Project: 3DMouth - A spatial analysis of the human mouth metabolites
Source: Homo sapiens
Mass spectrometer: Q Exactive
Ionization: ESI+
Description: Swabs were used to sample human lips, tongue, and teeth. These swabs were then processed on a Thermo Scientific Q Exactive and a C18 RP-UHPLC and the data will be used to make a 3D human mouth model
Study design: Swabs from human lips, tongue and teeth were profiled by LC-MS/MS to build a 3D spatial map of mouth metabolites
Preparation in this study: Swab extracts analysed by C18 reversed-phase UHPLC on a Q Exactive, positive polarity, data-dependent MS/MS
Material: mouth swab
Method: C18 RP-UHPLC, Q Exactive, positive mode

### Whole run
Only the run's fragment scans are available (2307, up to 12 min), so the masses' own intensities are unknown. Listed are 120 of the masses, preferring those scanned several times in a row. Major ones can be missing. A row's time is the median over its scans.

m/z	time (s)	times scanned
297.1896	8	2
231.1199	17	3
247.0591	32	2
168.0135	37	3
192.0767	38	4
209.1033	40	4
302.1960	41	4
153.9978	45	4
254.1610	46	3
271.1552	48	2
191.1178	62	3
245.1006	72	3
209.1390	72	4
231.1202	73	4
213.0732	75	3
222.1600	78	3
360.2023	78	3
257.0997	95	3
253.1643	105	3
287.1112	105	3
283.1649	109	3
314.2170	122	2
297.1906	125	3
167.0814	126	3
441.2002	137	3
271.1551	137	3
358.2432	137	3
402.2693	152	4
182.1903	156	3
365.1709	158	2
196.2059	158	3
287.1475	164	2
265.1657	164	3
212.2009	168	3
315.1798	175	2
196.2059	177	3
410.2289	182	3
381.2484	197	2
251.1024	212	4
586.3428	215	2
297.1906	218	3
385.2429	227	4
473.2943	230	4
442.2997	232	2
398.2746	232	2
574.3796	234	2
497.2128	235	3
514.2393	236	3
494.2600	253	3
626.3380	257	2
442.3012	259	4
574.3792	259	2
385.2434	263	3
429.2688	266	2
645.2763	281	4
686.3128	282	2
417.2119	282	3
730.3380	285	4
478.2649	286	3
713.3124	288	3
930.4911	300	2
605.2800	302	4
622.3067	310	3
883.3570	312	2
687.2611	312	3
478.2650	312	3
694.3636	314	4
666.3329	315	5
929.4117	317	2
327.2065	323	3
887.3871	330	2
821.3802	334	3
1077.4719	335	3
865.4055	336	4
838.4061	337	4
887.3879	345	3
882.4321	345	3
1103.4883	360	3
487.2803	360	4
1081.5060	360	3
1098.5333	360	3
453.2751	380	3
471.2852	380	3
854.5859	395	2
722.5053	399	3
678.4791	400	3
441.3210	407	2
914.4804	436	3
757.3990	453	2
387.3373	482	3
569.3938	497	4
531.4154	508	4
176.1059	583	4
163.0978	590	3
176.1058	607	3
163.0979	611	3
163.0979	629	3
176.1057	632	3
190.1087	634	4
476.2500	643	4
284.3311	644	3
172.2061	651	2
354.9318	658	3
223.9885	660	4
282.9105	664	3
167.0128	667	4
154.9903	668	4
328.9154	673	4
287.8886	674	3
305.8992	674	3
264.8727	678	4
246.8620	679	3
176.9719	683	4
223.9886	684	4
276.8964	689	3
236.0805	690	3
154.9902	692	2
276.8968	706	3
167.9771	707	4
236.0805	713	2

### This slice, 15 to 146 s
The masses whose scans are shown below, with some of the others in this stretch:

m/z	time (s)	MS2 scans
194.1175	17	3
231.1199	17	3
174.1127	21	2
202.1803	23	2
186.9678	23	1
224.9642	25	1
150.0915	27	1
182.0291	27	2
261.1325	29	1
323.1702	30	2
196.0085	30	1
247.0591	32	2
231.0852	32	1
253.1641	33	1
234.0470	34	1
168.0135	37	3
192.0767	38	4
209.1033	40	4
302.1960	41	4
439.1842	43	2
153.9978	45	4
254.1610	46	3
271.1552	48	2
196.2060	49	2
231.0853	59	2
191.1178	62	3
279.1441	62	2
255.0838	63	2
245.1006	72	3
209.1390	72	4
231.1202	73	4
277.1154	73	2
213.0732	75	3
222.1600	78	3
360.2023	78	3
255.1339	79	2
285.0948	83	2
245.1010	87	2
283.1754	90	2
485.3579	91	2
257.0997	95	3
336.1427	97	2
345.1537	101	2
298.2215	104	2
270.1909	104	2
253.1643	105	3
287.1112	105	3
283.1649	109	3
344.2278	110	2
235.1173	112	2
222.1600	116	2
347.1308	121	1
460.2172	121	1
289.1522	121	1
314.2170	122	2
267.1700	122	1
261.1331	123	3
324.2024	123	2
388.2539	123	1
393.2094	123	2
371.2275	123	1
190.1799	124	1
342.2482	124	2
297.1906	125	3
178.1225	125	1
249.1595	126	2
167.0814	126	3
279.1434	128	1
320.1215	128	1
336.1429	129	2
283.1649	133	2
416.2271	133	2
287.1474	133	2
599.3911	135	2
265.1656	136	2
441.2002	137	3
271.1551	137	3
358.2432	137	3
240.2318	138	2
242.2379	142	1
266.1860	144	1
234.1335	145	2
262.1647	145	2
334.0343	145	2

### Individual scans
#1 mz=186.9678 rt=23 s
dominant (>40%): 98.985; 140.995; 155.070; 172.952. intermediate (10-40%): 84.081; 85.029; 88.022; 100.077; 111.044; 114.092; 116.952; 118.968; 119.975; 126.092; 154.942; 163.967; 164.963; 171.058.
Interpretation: Likely metal adduct ion. Confidence 0.58.

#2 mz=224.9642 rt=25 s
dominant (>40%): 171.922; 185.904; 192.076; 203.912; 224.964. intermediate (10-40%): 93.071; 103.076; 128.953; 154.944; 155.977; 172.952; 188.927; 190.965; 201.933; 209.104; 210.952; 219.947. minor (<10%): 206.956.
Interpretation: Likely inorganic or metal-containing ion. Confidence 0.80.

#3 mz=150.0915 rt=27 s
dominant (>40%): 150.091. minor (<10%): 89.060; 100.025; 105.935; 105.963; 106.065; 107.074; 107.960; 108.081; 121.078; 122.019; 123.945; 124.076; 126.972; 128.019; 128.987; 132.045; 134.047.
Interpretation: Ion C9H12NO+, likely [M+H]+ of C9H11NO; structure open.

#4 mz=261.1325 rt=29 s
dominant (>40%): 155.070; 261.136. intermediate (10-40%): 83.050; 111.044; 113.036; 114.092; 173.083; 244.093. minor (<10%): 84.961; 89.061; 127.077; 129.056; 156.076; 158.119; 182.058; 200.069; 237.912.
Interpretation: Tentative composition C13H17N4O2+. May be an in-source fragment. Confidence 0.78.
Fragment ions:
- 83.050 C5H7O+
- 111.044 C6H7O2+
- 113.036 C4H5N2O2+
- 114.092 C6H12NO+
- 127.077 C7H11O2+
- 261.136 precursor

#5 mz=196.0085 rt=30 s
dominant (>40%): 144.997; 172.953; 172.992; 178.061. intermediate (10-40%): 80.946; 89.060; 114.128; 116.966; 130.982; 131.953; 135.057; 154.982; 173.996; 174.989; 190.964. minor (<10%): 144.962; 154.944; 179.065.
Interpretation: Likely inorganic or metal-containing ion. A better scan would help confirm this. Confidence 0.78.

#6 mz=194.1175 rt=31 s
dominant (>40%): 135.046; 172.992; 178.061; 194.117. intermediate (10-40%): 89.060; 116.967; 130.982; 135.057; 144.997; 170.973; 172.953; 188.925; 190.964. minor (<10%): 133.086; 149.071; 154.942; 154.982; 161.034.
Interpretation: Tentative composition C11H16NO2+. Some main peaks are unassigned, so the spectrum may be mixed.

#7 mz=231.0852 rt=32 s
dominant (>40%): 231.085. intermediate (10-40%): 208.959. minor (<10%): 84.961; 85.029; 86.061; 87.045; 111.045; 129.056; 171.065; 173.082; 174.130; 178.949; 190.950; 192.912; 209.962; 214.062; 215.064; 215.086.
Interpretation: Tentative composition C9H12N4NaO2+. Another ion of the same compound would help confirm this.

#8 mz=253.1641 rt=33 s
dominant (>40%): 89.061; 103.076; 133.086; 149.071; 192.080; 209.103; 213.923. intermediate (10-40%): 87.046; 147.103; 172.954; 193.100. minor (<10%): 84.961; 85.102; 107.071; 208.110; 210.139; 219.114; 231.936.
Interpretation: [M+H]+ of C11H24O6; a weak lead is 2,5,8,11,14-Pentaoxahexadecan-16-ol, COCCOCCOCCOCCOCCO or something close to it. Confidence 0.52. Likely class: Organooxygen compounds.
Fragment ions:
- 85.102 C6H13+
- 87.046 C4H7O2+
- 89.061 C4H9O2+
- 103.076 C5H11O2+
- 107.071 C4H11O3+
- 147.103 C7H15O3+
- 209.103 C8H17O6+ (C3H8 lost)

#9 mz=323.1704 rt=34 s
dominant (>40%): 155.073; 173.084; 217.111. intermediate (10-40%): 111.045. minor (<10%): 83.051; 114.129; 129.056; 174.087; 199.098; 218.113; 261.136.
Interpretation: Ion formula C14H27O8+; adduct and structure open. Some main peaks are unassigned, so the spectrum may be mixed.

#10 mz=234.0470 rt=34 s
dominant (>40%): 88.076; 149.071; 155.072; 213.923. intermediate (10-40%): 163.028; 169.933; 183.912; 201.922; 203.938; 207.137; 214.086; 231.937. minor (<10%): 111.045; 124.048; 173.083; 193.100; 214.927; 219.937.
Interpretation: No annotation.

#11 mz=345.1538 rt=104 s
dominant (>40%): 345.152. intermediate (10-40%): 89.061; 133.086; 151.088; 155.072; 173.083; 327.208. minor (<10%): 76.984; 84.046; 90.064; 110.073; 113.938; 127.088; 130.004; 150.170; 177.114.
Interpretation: Tentative composition C16H25O8+. A better scan would help confirm this. Confidence 0.85.
Fragment ions:
- 89.061 C4H9O2+
- 177.114 C8H17O4+
- 345.152 precursor

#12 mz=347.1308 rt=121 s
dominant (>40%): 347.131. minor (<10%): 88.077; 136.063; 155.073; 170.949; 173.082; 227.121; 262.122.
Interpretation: Tentative composition C13H24NaO9+. Another ion of the same compound would help confirm this.

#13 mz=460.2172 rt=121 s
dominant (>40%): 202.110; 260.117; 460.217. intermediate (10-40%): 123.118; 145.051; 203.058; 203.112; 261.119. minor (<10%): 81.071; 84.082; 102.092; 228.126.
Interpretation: Fragments with one fitting formula: 123.118 C9H15+, 84.082 C5H10N+, 81.071 C6H9+.

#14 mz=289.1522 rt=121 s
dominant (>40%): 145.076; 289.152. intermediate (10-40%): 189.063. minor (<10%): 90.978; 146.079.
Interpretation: Tentative composition C14H22N2NaO3+. Confidence 0.69.
Fragment ions:
- 90.978 C3NaO2+
- 145.076 C9H9N2+
- 189.063 C8H10N2NaO2+
- 289.152 precursor

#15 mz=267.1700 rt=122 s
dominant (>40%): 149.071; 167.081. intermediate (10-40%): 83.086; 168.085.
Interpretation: Tentative composition C14H23N2O3+. Confidence 0.86.
Fragment ions:
- 83.086 C6H11+
- 149.071 C8H9N2O+
- 167.081 C8H11N2O2+

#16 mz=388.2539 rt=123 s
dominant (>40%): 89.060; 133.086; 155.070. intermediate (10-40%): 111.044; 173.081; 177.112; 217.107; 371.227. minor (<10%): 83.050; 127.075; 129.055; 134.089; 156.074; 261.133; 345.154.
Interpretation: [M+NH4]+ of C16H34O9; best candidate, uncertain: Octaethylene glycol, OCCOCCOCCOCCOCCOCCOCCOCCO. Confidence 0.54. Likely class: Organooxygen compounds.
Ranked candidates for C16H34O9 [M+NH4]+:
- 0.54 Octaethylene glycol, OCCOCCOCCOCCOCCOCCOCCOCCO
- 0.46 none of these
Fragment ions:
- 83.050 C5H7O+
- 89.060 C4H9O2+
- 111.044 C6H7O2+
- 127.075 C7H11O2+
- 129.055 C6H9O3+
- 177.112 C8H17O4+
- 371.227 C16H35O9+ (NH3 lost)

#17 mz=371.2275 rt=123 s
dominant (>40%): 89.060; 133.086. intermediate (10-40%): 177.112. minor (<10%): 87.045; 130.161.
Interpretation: Comes out with scan 16, and together they fit one molecule, C16H34O9, as [M+NH4]+ there and [M+H]+ here. Best structure, with high confidence: Octaethylene glycol, OCCOCCOCCOCCOCCOCCOCCOCCO (C16H34O9, [M+H]+). Confidence 0.91. Likely class: Organooxygen compounds.
Ranked candidates for C16H34O9 [M+H]+:
- 0.91 Octaethylene glycol, OCCOCCOCCOCCOCCOCCOCCOCCO
- 0.09 none of these
Fragment ions:
- 87.045 C4H7O2+
- 89.060 C4H9O2+ from *CCOCCO
- 177.112 C8H17O4+ from *CCOCCOCCOCCO

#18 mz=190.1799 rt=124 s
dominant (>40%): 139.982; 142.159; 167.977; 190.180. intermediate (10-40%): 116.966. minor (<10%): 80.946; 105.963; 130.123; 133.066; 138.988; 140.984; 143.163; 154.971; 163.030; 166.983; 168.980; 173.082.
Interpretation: Ion C10H24NO2+, likely [M+H]+ of C10H23NO2; structure open. Some main peaks are unassigned, so the spectrum may be mixed.

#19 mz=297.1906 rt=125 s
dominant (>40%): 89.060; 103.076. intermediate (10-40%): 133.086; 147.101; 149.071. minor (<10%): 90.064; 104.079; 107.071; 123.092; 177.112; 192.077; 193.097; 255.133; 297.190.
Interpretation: [M+H]+ of C13H28O7; a weak lead is hexaethylene glycol monomethyl ether, COCCOCCOCCOCCOCCOCCO or something close to it. Confidence 0.52. Likely class: Organooxygen compounds.
Ranked candidates for C13H28O7 [M+H]+:
- 0.45 hexaethylene glycol monomethyl ether, COCCOCCOCCOCCOCCOCCO
- 0.55 none of these
Fragment ions:
- 89.060 C4H9O2+
- 103.076 C5H11O2+
- 107.071 C4H11O3+
- 147.101 C7H15O3+
- 177.112 C8H17O4+
- 297.190 precursor

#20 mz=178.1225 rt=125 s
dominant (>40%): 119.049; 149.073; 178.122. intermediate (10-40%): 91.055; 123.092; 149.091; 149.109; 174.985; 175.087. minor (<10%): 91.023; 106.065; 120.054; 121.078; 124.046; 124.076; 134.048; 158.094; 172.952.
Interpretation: Tentative composition C11H16NO+.

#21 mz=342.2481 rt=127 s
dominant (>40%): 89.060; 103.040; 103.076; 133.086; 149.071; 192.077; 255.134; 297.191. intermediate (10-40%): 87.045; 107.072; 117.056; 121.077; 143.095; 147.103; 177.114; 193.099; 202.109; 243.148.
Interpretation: Ion C15H36NO7+, likely [M+NH4]+ of C15H32O7; structure open. A better scan would help confirm this. Confidence 0.75.
Fragment ions:
- 87.045 C4H7O2+
- 89.060 C4H9O2+
- 103.040 C4H7O3+
- 103.076 C5H11O2+
- 107.072 C4H11O3+
- 117.056 C5H9O3+
- 147.103 C7H15O3+
- 297.191 C13H29O7+ (C2H7N lost)

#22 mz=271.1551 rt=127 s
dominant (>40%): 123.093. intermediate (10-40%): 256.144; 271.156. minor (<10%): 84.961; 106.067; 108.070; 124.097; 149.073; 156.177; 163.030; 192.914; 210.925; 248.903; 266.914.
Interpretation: Tentative composition C15H19N4O+. Confidence 0.54.
Ranked candidates for C15H18N4O [M+H]+:
- 0.23 1,3-bis(5-amino-2-methylphenyl)urea, Cc1ccc(N)cc1NC(=O)Nc1cc(N)ccc1C
- 0.07 1,3-bis(3-amino-4-methylphenyl)urea, Cc1ccc(NC(=O)Nc2ccc(C)c(N)c2)cc1N
- 0.70 none of these
Fragment ions:
- 106.067 C7H8N+
- 123.093 C7H11N2+
- 149.073 C8H9N2O+
- 271.156 precursor

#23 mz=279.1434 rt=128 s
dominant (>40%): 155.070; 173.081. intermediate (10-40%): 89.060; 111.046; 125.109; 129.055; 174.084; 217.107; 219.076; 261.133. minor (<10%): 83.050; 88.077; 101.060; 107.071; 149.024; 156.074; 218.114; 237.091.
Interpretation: [M+H]+ of C12H22O7; a weak lead is O=C(CCCCC(=O)OCCOCCO)OCCO or something close to it. Confidence 0.52. Likely class: Fatty Acyls.
Ranked candidates for C12H22O7 [M+H]+:
- 0.27 O=C(CCCCC(=O)OCCOCCO)OCCO
- 0.03 6-[2-[2-(2-hydroxyethoxy)ethoxy]ethoxy]-6-oxohexanoic acid, O=C(O)CCCCC(=O)OCCOCCOCCO
- 0.70 none of these
Fragment ions:
- 83.050 C5H7O+
- 89.060 C4H9O2+
- 101.060 C5H9O2+
- 107.071 C4H11O3+
- 111.046 C6H7O2+
- 129.055 C6H9O3+
- 149.024 C8H5O3+
- 217.107 C10H17O5+ (C2H6O2 lost)
- 261.133 C12H21O6+ (H2O lost)

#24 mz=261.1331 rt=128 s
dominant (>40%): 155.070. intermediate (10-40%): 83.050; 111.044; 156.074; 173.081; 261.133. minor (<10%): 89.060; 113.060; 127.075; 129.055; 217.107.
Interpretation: Likely magnesium adduct ion: MgC12H19N3O2+. Confidence 0.65.

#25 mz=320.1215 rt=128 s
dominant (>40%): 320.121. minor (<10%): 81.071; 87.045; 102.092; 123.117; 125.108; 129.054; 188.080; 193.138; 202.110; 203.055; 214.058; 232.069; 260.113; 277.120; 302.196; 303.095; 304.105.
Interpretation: Ion C13H19N3NaO5+, likely [M+Na]+ of C13H19N3O5; structure open. Confidence 0.81. Likely class: Benzene and substituted derivatives. A better scan would help confirm this.
Fragment ions:
- 81.071 C6H9+
- 87.045 C4H7O2+
- 102.092 C5H12NO+
- 123.117 C9H15+
- 125.108 C7H13N2+
- 188.080 C8H11N3NaO+
- 214.058 C9H9N3NaO2+
- 232.069 C9H11N3NaO3+ (C4H8O2 lost)
- 303.095 C13H16N2NaO5+ (NH3 lost)
- 320.121 precursor

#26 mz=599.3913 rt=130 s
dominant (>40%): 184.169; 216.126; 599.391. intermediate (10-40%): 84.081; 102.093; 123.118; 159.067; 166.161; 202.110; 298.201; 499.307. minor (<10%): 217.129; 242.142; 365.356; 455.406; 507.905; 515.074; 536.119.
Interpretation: Tentative composition C31H55N2O9+. Confidence 0.67.
Fragment ions:
- 84.081 C5H10N+
- 102.093 C5H12NO+
- 123.118 C9H15+
- 166.161 C11H20N+
- 184.169 C11H22NO+
- 298.201 C16H28NO4+
- 365.356 C23H45N2O+
- 455.406 C28H55O4+
- 599.391 precursor

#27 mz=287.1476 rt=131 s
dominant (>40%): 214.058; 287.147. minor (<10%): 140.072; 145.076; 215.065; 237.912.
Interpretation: Tentative composition C13H20N4NaO2+. Another ion of the same compound would help confirm this. Confidence 0.70.
Fragment ions:
- 140.072 C7H10NO2+
- 145.076 C9H9N2+
- 214.058 C9H9N3NaO2+ (C4H11N lost)
- 287.147 precursor

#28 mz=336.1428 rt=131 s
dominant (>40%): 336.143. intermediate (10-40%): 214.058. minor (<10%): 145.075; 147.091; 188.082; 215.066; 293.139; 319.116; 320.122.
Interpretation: Ion C16H19N5NaO2+, likely [M+Na]+ of C16H19N5O2; structure open. Confidence 0.88.
Fragment ions:
- 188.082 C10H10N3O+
- 214.058 C9H9N3NaO2+
- 293.139 C15H18N4NaO+ (HNCO lost)
- 319.116 C16H16N4NaO2+ (NH3 lost)
- 336.143 precursor

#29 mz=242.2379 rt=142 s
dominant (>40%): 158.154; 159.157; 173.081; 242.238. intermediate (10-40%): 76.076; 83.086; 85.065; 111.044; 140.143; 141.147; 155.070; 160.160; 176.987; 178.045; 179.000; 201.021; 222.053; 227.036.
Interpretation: Unknown.

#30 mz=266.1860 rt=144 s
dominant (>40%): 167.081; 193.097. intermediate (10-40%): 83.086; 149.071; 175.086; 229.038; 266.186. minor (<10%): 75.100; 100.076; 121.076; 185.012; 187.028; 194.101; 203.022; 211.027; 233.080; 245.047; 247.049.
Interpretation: Tentative composition C14H24N3O2+. Another ion of the same compound would help confirm this. Confidence 0.71.
Fragment ions:
- 83.086 C6H11+
- 100.076 C5H10NO+
- 121.076 C7H9N2+
- 149.071 C8H9N2O+
- 167.081 C8H11N2O2+ (C6H13N lost)
- 193.097 C10H13N2O2+ (C4H11N lost)
- 266.186 precursor

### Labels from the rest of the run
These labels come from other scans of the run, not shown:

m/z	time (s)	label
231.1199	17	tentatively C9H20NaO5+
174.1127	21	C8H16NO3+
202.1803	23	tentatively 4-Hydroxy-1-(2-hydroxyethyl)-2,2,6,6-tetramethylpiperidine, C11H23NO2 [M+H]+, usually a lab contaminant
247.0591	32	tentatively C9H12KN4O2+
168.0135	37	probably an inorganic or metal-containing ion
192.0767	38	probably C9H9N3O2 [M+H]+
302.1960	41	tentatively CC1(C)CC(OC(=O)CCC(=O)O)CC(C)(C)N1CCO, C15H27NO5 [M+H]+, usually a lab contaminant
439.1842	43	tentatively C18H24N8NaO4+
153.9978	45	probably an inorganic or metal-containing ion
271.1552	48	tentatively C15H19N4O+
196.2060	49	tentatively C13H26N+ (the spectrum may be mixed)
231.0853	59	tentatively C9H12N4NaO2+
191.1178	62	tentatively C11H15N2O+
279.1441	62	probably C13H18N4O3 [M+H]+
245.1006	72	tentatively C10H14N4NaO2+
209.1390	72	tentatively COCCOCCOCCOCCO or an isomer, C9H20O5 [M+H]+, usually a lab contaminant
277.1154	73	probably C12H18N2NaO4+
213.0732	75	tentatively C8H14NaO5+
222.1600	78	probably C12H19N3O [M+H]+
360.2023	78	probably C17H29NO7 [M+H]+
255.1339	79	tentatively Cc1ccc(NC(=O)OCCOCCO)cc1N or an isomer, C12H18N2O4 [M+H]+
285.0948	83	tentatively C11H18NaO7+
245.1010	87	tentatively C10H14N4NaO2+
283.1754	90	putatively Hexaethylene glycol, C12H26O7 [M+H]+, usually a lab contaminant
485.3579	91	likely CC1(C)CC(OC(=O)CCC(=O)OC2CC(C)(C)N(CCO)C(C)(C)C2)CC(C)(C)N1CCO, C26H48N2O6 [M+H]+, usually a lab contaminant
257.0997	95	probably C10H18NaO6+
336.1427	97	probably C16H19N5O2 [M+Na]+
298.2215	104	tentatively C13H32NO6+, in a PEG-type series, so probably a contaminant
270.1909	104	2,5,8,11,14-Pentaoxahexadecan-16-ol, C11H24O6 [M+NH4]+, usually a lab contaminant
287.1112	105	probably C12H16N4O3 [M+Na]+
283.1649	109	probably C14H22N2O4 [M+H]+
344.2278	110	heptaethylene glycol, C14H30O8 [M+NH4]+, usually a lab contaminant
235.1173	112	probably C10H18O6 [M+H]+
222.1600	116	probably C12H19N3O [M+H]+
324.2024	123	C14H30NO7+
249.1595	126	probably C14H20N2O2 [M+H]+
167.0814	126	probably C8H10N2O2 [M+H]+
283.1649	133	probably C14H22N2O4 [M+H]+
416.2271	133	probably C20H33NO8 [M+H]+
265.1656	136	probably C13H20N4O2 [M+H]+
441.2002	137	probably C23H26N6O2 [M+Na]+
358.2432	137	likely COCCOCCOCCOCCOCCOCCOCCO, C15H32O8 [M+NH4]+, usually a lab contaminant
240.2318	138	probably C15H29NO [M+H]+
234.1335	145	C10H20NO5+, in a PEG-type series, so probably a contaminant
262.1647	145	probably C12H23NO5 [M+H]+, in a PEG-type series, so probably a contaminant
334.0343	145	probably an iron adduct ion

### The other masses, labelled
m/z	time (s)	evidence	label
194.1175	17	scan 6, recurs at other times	tentatively C11H16NO2+ (the spectrum may be mixed) (perhaps background, or a peak's tail)
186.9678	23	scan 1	probably a metal adduct ion
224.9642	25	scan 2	probably an inorganic or metal-containing ion
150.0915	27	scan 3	probably C9H11NO [M+H]+
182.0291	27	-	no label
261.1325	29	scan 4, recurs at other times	tentatively C13H17N4O2+ (perhaps background, or a peak's tail)
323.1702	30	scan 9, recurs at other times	probably C14H27O8+ (the spectrum may be mixed) (perhaps background, or a peak's tail)
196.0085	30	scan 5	probably an inorganic or metal-containing ion
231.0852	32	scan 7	tentatively C9H12N4NaO2+
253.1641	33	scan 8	tentatively 2,5,8,11,14-Pentaoxahexadecan-16-ol or an isomer, C11H24O6 [M+H]+, usually a lab contaminant
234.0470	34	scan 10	no label
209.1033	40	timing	probably [M+NH4]+ of the molecule that gives 192.0767 (C9H9N3O2)
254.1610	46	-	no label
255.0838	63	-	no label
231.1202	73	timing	probably [M+Na]+ of the molecule that gives 209.1390 (tentatively COCCOCCOCCOCCO or an isomer), usually a lab contaminant
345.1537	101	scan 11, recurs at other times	tentatively C16H25O8+ (perhaps background, or a peak's tail)
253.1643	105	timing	probably [M+H]+ of the molecule that gives 270.1909 (2,5,8,11,14-Pentaoxahexadecan-16-ol), usually a lab contaminant
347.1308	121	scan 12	tentatively C13H24NaO9+
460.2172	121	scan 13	no label
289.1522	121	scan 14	tentatively C14H22N2NaO3+
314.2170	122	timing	probably [M+NH4]+ of the molecule that gives 297.1906 (tentatively hexaethylene glycol monomethyl ether or an isomer), usually a lab contaminant
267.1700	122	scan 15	tentatively C14H23N2O3+
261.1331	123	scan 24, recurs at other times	probably a magnesium adduct ion (perhaps background, or a peak's tail)
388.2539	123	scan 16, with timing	probably [M+NH4]+ of the molecule that gives 371.2275 (Octaethylene glycol), usually a lab contaminant
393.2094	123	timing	probably [M+Na]+ of the molecule that gives 371.2275 (Octaethylene glycol), usually a lab contaminant
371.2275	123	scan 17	Octaethylene glycol, C16H34O9 [M+H]+, usually a lab contaminant
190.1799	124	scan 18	probably C10H23NO2 [M+H]+ (the spectrum may be mixed)
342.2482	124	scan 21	probably C15H32O7 [M+NH4]+, in a PEG-type series, so probably a contaminant
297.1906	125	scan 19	tentatively hexaethylene glycol monomethyl ether or an isomer, C13H28O7 [M+H]+, usually a lab contaminant
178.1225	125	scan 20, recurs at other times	tentatively C11H16NO+ (perhaps background, or a peak's tail)
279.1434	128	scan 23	tentatively O=C(CCCCC(=O)OCCOCCO)OCCO or an isomer, C12H22O7 [M+H]+, usually a lab contaminant
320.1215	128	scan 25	probably C13H19N3O5 [M+Na]+
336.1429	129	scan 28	probably C16H19N5O2 [M+Na]+
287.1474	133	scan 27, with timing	probably [M+Na]+ of the molecule that gives 265.1656 (C13H20N4O2)
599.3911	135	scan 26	tentatively C31H55N2O9+
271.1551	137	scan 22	tentatively C15H19N4O+
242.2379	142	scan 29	no label
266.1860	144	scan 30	tentatively C14H24N3O2+

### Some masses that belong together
- At 38 s, 2 masses probably come from one molecule, C9H9N3O2: 192.0767 [M+H]+ and 209.1033 [M+NH4]+.
- At 72 s, 2 masses probably come from one molecule, tentatively COCCOCCOCCOCCO or an isomer (C9H20O5), usually a lab contaminant: 209.1390 [M+H]+ and 231.1202 [M+Na]+.
- At 104 s, 2 masses probably come from one molecule, 2,5,8,11,14-Pentaoxahexadecan-16-ol (C11H24O6), usually a lab contaminant: 270.1909 [M+NH4]+ and 253.1643 [M+H]+.
- At 123 s, 3 masses probably come from one molecule, Octaethylene glycol (C16H34O9), usually a lab contaminant: 371.2275 [M+H]+, 393.2094 [M+Na]+ and 388.2539 [M+NH4]+.
- At 125 s, 2 masses probably come from one molecule, tentatively hexaethylene glycol monomethyl ether or an isomer (C13H28O7), usually a lab contaminant: 297.1906 [M+H]+ and 314.2170 [M+NH4]+.
- At 136 s, 2 masses probably come from one molecule, C13H20N4O2: 265.1656 [M+H]+ and 287.1474 [M+Na]+.